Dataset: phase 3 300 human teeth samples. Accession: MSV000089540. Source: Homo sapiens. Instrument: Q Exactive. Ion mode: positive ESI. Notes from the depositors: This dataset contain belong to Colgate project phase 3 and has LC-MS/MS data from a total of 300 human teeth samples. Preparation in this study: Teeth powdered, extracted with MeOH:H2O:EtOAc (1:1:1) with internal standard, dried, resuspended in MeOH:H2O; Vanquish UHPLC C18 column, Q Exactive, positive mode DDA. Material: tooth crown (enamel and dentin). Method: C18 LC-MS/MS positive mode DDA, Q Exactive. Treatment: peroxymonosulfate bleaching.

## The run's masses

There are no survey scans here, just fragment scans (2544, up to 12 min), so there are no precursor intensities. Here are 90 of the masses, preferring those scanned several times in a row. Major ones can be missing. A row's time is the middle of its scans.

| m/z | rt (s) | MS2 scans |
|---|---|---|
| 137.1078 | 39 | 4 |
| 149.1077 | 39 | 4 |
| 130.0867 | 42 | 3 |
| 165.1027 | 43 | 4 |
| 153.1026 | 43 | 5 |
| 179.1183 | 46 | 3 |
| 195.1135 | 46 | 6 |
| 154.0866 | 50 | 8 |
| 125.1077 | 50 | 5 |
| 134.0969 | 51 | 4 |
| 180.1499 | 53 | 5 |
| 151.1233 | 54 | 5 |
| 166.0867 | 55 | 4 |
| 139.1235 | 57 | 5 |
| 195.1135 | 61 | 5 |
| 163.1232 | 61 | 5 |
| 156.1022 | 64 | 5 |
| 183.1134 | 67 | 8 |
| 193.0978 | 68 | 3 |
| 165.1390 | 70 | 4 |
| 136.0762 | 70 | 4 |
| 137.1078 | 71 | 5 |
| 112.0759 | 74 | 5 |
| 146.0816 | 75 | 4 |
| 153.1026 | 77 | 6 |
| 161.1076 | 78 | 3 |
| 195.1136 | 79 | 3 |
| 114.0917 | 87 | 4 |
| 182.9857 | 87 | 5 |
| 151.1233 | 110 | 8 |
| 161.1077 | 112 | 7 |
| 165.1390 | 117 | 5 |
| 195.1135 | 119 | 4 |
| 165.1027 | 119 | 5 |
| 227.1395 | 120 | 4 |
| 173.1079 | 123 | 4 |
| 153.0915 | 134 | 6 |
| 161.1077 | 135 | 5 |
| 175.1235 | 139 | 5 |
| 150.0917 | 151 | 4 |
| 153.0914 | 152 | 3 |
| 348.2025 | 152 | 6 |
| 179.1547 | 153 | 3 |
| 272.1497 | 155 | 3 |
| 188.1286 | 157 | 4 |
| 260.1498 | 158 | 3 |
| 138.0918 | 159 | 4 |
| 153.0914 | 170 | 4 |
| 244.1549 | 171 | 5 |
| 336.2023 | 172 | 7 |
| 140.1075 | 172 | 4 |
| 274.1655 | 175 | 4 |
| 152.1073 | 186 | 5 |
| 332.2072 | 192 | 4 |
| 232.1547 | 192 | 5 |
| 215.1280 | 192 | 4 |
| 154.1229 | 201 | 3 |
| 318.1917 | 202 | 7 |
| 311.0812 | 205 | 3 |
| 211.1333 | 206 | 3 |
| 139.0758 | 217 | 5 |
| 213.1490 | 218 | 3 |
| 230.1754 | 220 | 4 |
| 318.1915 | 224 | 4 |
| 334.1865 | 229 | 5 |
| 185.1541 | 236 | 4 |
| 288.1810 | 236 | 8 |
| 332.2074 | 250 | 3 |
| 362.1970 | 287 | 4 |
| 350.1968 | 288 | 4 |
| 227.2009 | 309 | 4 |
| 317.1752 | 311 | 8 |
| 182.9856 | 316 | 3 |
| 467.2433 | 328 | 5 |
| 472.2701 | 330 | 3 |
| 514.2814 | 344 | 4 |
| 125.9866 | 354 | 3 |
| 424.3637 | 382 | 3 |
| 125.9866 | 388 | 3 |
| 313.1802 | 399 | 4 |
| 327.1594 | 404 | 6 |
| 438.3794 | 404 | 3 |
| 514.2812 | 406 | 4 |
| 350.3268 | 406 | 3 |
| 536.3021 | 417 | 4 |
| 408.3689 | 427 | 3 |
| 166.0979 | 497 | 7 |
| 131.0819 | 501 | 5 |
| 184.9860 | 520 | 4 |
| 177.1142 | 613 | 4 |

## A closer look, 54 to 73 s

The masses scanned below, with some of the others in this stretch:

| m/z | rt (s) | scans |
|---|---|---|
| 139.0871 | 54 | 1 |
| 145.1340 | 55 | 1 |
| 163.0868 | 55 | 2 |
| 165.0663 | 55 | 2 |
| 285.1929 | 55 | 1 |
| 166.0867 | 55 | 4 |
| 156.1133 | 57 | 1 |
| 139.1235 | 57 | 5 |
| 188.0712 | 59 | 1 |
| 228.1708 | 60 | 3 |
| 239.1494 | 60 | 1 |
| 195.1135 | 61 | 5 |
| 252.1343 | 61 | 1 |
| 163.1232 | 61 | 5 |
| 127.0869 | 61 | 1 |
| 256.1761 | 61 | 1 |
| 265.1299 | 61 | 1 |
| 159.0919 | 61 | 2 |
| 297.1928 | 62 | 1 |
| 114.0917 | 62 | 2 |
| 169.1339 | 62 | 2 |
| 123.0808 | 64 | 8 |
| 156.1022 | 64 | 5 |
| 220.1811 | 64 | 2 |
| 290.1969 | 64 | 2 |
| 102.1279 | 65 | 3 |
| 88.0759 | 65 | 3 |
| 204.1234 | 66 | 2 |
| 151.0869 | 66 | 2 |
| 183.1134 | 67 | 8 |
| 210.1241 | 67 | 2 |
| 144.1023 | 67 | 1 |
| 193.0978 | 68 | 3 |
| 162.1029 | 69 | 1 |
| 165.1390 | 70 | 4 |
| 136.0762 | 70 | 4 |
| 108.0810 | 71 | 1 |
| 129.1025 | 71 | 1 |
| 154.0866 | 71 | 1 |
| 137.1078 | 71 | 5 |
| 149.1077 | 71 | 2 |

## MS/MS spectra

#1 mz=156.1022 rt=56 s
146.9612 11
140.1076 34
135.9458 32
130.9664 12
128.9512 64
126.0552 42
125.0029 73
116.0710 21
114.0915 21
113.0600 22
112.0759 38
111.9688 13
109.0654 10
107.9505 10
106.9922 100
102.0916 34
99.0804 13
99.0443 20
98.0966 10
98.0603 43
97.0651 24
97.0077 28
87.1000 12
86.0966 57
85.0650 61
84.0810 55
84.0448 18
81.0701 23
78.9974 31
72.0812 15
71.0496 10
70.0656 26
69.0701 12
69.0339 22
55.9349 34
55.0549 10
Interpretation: Likely formula C8H13NO2 ([M+H]+, ion C8H14NO2+). (p = 0.83).
Fragment ions: 126.0552 C6H8NO2+; 116.0710 C5H10NO2+; 114.0915 C6H12NO+; 113.0600 C6H9O2+; 112.0759 C6H10NO+; 109.0654 C7H9O+; 102.0916 C5H12NO+; 99.0804 C6H11O+; 99.0443 C5H7O2+; 98.0966 C6H12N+; 98.0603 C5H8NO+; 97.0651 C6H9O+; 86.0966 C5H12N+; 85.0650 C5H9O+; 84.0810 C5H10N+; 84.0448 C4H6NO+; 81.0701 C6H9+; 72.0812 C4H10N+; 71.0496 C4H7O+; 70.0656 C4H8N+; 69.0701 C5H9+; 69.0339 C4H5O+; 55.0549 C4H7+

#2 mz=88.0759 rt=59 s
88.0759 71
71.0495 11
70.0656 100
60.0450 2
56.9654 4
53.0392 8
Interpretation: Likely formula C4H9NO ([M+H]+, ion C4H10NO+). (p = 0.85).
Fragment ions: 88.0759 C4H10NO+ (precursor); 71.0495 C4H7O+; 70.0656 C4H8N+; 53.0392 C4H5+
Chance of each structure for C4H9NO [M+H]+: 3-aminobut-3-en-2-ol, C=C(N)C(C)O 12%; 1-aminobut-3-en-1-ol, C=CCC(N)O 4%; 2-methylazetidin-2-ol, CC1(O)CCN1 4%; none of these 80%

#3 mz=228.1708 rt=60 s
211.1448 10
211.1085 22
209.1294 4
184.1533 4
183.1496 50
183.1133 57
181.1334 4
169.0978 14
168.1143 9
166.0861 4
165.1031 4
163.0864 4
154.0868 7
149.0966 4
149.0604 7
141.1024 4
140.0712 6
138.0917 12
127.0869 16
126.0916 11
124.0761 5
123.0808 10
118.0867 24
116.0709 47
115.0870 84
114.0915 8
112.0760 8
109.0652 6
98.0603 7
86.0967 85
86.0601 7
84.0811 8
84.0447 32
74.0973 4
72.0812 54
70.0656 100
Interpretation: The ion is C11H22N3O2+. (p = 0.97).
Fragment ions: 211.1448 C11H19N2O2+; 183.1496 C10H19N2O+; 183.1133 C9H15N2O2+; 181.1334 C10H17N2O+; 169.0978 C8H13N2O2+; 168.1143 C8H14N3O+; 165.1031 C9H13N2O+; 154.0868 C8H12NO2+; 149.0966 C10H13O+; 141.1024 C7H13N2O+; 140.0712 C7H10NO2+; 138.0917 C8H12NO+; 127.0869 C6H11N2O+; 126.0916 C7H12NO+; 124.0761 C7H10NO+; 118.0867 C5H12NO2+; 116.0709 C5H10NO2+; 115.0870 C5H11N2O+; 114.0915 C6H12NO+; 112.0760 C6H10NO+; 109.0652 C7H9O+; 98.0603 C5H8NO+; 86.0967 C5H12N+; 86.0601 C4H8NO+; 84.0811 C5H10N+; 84.0447 C4H6NO+; 72.0812 C4H10N+; 70.0656 C4H8N+

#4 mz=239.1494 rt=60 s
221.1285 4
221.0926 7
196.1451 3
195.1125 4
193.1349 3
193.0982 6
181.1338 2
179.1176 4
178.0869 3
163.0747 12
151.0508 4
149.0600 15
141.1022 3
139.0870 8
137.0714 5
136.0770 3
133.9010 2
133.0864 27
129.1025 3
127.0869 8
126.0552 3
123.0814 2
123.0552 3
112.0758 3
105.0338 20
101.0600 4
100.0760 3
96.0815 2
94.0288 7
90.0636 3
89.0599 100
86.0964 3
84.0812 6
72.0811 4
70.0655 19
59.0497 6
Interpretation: Low-mass fragments fit 139.0870 C7H11N2O+, 137.0714 C7H9N2O+, 133.0864 C6H13O3+, 127.0869 C6H11N2O+, 94.0288 C5H4NO+, 89.0599 C4H9O2+, 84.0812 C5H10N+, 70.0655 C4H8N+, 59.0497 C3H7O+. Often a marker: 133.0864 (polyethylene glycol unit), 89.0599 (polyethylene glycol unit), 70.0655 (proline immonium); isomers are possible.

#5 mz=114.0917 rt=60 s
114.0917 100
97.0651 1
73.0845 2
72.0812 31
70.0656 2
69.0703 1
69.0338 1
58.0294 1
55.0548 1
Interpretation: The ion is C6H12NO+. (p = 0.99).
Fragment ions: 114.0917 C6H12NO+ (precursor); 72.0812 C4H10N+; 70.0656 C4H8N+

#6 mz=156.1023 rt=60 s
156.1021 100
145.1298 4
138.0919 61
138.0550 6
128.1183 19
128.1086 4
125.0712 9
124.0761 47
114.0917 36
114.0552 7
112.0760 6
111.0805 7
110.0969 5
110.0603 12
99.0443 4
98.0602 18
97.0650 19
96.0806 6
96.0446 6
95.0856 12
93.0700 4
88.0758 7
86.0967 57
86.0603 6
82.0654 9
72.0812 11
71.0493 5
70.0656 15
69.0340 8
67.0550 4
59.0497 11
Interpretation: The ion is C8H14NO2+. (p = 1.00).
Fragment ions: 156.1021 C8H14NO2+ (precursor); 138.0919 C8H12NO+; 124.0761 C7H10NO+; 114.0917 C6H12NO+; 114.0552 C5H8NO2+; 112.0760 C6H10NO+; 111.0805 C7H11O+; 110.0969 C7H12N+; 110.0603 C6H8NO+; 99.0443 C5H7O2+; 98.0602 C5H8NO+; 97.0650 C6H9O+; 96.0806 C6H10N+; 96.0446 C5H6NO+; 95.0856 C7H11+; 93.0700 C7H9+; 88.0758 C4H10NO+; 86.0967 C5H12N+; 86.0603 C4H8NO+; 82.0654 C5H8N+; 72.0812 C4H10N+; 71.0493 C4H7O+; 70.0656 C4H8N+; 69.0340 C4H5O+; 67.0550 C5H7+; 59.0497 C3H7O+

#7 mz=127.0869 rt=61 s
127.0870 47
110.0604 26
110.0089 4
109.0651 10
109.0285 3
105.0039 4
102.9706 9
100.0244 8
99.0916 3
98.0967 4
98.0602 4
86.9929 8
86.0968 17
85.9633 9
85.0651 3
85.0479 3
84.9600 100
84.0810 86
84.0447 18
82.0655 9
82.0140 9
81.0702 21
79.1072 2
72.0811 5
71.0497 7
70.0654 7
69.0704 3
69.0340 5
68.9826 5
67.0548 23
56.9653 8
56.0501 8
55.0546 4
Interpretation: Likely formula C6H10N2O ([M+H]+, ion C6H11N2O+). (p = 0.77).
Fragment ions: 127.0870 C6H11N2O+ (precursor); 110.0604 C6H8NO+; 98.0602 C5H8NO+; 84.0810 C5H10N+; 84.0447 C4H6NO+; 82.0655 C5H8N+; 72.0811 C4H10N+; 71.0497 C4H7O+; 70.0654 C4H8N+; 69.0340 C4H5O+; 67.0548 C5H7+; 56.0501 C3H6N+

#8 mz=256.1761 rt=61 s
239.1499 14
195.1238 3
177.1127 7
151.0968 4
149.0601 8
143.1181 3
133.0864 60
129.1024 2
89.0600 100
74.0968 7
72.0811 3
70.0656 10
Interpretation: Tentatively pentaethylene glycol, OCCOCCOCCOCCOCCO (C10H22O6, [M+NH4]+). (p = 0.57). Likely class: Organooxygen compounds.
Fragment ions: 239.1499 C10H23O6+; 177.1127 C8H17O4+; 133.0864 C6H13O3+; 89.0600 C4H9O2+
Chance of each structure for C10H22O6 [M+NH4]+: pentaethylene glycol, OCCOCCOCCOCCOCCO 57%; none of these 43%

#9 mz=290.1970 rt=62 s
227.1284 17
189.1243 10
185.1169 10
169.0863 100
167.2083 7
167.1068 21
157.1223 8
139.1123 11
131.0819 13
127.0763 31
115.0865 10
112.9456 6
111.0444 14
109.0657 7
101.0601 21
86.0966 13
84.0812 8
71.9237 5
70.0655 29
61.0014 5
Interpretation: Ion formula probably C14H28NO5+. (p = 0.87).
Fragment ions: 227.1284 C12H19O4+; 185.1169 C10H17O3+; 157.1223 C9H17O2+; 139.1123 C9H15O+; 127.0763 C7H11O2+; 111.0444 C6H7O2+; 109.0657 C7H9O+; 101.0601 C5H9O2+

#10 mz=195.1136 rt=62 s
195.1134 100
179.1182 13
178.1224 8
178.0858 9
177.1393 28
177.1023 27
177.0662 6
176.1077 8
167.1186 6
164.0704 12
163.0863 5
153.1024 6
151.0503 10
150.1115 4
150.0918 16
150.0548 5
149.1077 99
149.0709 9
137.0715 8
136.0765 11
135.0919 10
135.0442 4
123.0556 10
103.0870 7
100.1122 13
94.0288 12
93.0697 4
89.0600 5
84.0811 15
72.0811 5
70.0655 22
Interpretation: The ion is C10H15N2O2+. (p = 0.91).
Fragment ions: 195.1134 C10H15N2O2+ (precursor); 178.0858 C10H12NO2+; 177.1023 C10H13N2O+; 167.1186 C9H15N2O+; 164.0704 C9H10NO2+; 163.0863 C9H11N2O+; 153.1024 C8H13N2O+; 151.0503 C7H7N2O2+; 150.0918 C9H12NO+; 150.0548 C8H8NO2+; 149.1077 C9H13N2+; 149.0709 C8H9N2O+; 137.0715 C7H9N2O+; 136.0765 C8H10NO+; 135.0919 C8H11N2+; 135.0442 C8H7O2+; 123.0556 C6H7N2O+; 103.0870 C4H11N2O+; 94.0288 C5H4NO+; 84.0811 C5H10N+; 72.0811 C4H10N+; 70.0655 C4H8N+

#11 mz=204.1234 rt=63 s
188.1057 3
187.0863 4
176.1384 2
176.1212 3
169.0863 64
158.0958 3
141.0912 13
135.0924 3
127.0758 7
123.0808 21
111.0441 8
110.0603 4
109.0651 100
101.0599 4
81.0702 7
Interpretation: Likely formula C9H14O4 ([M+NH4]+, ion C9H18NO4+). (p = 0.97). Likely class: Lactones.
Fragment ions: 169.0863 C9H13O3+; 141.0912 C8H13O2+; 127.0758 C7H11O2+; 111.0441 C6H7O2+; 109.0651 C7H9O+; 81.0702 C6H9+
Chance of each structure for C9H14O4 [M+NH4]+: 3-(2,2-dimethyl-5-oxooxolan-3-yl)propanoic acid, CC1(C)OC(=O)CC1CCC(=O)O 6%; 3-hydroxy-5,5-dimethyl-3-(2-oxopropyl)oxolan-2-one, CC(=O)CC1(O)CC(C)(C)OC1=O 4%; none of these 90%

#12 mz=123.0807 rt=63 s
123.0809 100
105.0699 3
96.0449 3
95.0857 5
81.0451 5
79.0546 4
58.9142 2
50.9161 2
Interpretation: The ion is C8H11O+. (p = 0.96).
Fragment ions: 105.0699 C8H9+; 95.0857 C7H11+; 79.0546 C6H7+
Chance of each structure for C8H10O [M+H]+: octa-2,4,7-trienal, C=CCC=CC=CC=O 7%; 2-cyclopropylcyclopent-2-en-1-one, O=C1CCC=C1C1CC1 5%; none of these 88%

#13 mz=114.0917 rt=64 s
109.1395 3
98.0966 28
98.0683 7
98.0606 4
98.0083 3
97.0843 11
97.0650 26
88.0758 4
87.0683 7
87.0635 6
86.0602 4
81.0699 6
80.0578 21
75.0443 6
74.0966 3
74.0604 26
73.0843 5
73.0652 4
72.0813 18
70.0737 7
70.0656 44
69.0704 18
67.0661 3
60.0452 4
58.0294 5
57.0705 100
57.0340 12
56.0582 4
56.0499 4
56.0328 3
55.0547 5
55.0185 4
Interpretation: Likely formula C6H11NO ([M+H]+, ion C6H12NO+). (p = 0.80).
Fragment ions: 98.0606 C5H8NO+; 97.0650 C6H9O+; 88.0758 C4H10NO+; 86.0602 C4H8NO+; 74.0604 C3H8NO+; 72.0813 C4H10N+; 70.0656 C4H8N+; 69.0704 C5H9+; 60.0452 C2H6NO+; 58.0294 C2H4NO+; 57.0705 C4H9+; 57.0340 C3H5O+; 55.0547 C4H7+

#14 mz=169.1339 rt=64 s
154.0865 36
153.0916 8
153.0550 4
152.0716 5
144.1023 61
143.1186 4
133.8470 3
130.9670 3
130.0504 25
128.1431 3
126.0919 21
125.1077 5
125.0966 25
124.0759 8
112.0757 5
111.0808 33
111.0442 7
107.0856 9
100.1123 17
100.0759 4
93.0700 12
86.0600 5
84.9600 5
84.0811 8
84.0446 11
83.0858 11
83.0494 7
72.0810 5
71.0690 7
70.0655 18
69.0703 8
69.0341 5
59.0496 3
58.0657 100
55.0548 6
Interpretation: Ion formula probably C9H17N2O+. (p = 0.67).
Fragment ions: 143.1186 C7H15N2O+; 126.0919 C7H12NO+; 125.1077 C7H13N2+; 125.0966 C8H13O+; 124.0759 C7H10NO+; 112.0757 C6H10NO+; 111.0808 C7H11O+; 107.0856 C8H11+; 100.1123 C6H14N+; 100.0759 C5H10NO+; 93.0700 C7H9+; 86.0600 C4H8NO+; 84.0811 C5H10N+; 84.0446 C4H6NO+; 83.0858 C6H11+; 83.0494 C5H7O+; 72.0810 C4H10N+; 70.0655 C4H8N+; 69.0703 C5H9+; 69.0341 C4H5O+; 58.0657 C3H8N+; 55.0548 C4H7+

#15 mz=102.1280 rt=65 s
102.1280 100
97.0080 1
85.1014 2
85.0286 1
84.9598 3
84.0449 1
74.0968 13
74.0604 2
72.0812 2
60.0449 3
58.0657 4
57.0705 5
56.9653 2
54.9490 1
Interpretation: [M+H]+ of C6H15N, probably Triethylamine, CCN(CC)CC. (p = 0.71). Likely class: Organonitrogen compounds.
Fragment ions: 102.1280 C6H16N+ (precursor); 85.1014 C6H13+; 74.0968 C4H12N+; 72.0812 C4H10N+; 58.0657 C3H8N+; 57.0705 C4H9+
Chance of each structure for C6H15N [M+H]+: Triethylamine, CCN(CC)CC 71%; none of these 29%

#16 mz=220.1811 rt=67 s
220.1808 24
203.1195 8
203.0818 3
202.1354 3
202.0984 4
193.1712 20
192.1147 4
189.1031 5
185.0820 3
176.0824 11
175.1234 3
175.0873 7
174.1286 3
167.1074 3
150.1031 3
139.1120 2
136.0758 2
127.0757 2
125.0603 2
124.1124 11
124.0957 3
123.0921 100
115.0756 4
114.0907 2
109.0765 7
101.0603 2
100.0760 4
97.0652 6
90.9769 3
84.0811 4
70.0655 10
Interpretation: Ion formula probably C13H22N3+. (p = 0.81).
Fragment ions: 220.1808 C13H22N3+ (precursor); 193.1712 C12H21N2+; 124.1124 C8H14N+; 109.0765 C6H9N2+; 70.0655 C4H8N+

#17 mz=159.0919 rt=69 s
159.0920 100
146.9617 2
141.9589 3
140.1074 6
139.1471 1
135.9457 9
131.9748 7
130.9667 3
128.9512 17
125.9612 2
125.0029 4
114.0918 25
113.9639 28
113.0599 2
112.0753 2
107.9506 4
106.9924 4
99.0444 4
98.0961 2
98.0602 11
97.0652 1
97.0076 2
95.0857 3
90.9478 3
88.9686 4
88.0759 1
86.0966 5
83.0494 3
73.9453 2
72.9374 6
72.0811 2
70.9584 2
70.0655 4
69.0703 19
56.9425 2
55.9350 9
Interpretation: Ion formula probably C10H11N2+. This scan alone may not settle the call.

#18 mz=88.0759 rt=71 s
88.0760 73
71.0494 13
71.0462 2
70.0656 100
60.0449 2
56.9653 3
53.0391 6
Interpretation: Likely formula C4H9NO ([M+H]+, ion C4H10NO+). This scan alone may not settle the call. (p = 0.89).
Fragment ions: 88.0760 C4H10NO+ (precursor); 71.0494 C4H7O+; 70.0656 C4H8N+; 53.0391 C4H5+
Chance of each structure for C4H9NO [M+H]+: 3-iminobutan-2-ol, CC(=N)C(C)O 12%; 4-iminobutan-2-ol, CC(O)CC=N 7%; 4-iminobutan-1-ol, N=CCCCO 5%; none of these 76%

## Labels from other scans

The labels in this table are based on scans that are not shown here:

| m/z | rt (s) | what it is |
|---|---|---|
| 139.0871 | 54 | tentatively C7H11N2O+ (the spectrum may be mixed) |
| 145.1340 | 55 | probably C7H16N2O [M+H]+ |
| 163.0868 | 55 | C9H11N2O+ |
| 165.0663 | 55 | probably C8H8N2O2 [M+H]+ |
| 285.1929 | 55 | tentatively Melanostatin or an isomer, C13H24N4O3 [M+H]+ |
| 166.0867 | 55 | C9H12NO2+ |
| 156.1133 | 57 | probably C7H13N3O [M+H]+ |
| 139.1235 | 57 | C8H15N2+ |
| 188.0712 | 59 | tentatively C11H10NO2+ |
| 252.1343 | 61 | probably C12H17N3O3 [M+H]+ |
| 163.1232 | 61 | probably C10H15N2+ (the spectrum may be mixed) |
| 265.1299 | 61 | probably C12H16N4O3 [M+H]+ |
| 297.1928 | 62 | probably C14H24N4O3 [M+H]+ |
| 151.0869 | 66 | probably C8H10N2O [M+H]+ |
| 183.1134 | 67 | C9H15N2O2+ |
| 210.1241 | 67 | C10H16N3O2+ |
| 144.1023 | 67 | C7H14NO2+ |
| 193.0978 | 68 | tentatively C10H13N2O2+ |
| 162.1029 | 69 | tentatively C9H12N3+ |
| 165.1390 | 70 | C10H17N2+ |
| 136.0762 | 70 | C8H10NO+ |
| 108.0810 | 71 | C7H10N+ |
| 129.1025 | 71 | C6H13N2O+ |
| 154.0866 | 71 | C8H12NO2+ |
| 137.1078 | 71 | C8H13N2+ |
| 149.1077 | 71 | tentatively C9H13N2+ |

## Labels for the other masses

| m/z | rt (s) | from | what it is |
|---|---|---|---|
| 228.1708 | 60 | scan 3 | C11H22N3O2+ |
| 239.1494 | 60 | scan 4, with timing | probably [M+H]+ of the molecule that gives 256.1761 (tentatively pentaethylene glycol), usually a lab contaminant |
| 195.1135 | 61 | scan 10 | C10H15N2O2+ |
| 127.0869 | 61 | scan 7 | probably C6H10N2O [M+H]+ |
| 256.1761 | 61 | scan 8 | tentatively pentaethylene glycol, C10H22O6 [M+NH4]+, usually a lab contaminant |
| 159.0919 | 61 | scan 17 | tentatively C10H11N2+ |
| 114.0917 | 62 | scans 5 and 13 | probably C6H11NO [M+H]+ |
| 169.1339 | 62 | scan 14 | tentatively C9H17N2O+ |
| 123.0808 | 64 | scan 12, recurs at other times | C8H11O+ (perhaps background, or a peak's tail) |
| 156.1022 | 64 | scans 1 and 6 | probably C8H13NO2 [M+H]+ |
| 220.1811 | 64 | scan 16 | tentatively C13H22N3+ |
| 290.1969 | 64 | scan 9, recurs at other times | tentatively C14H28NO5+ (perhaps background, or a peak's tail) |
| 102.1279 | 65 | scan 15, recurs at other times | likely Triethylamine, C6H15N [M+H]+, usually a lab contaminant (perhaps background, or a peak's tail) |
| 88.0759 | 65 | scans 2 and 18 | probably C4H9NO [M+H]+ |
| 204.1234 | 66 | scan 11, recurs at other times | probably C9H14O4 [M+NH4]+ (perhaps background, or a peak's tail) |

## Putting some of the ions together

- At 61 s, 2 masses probably come from one molecule, tentatively pentaethylene glycol (C10H22O6), usually a lab contaminant: 256.1761 [M+NH4]+ and 239.1494 [M+H]+.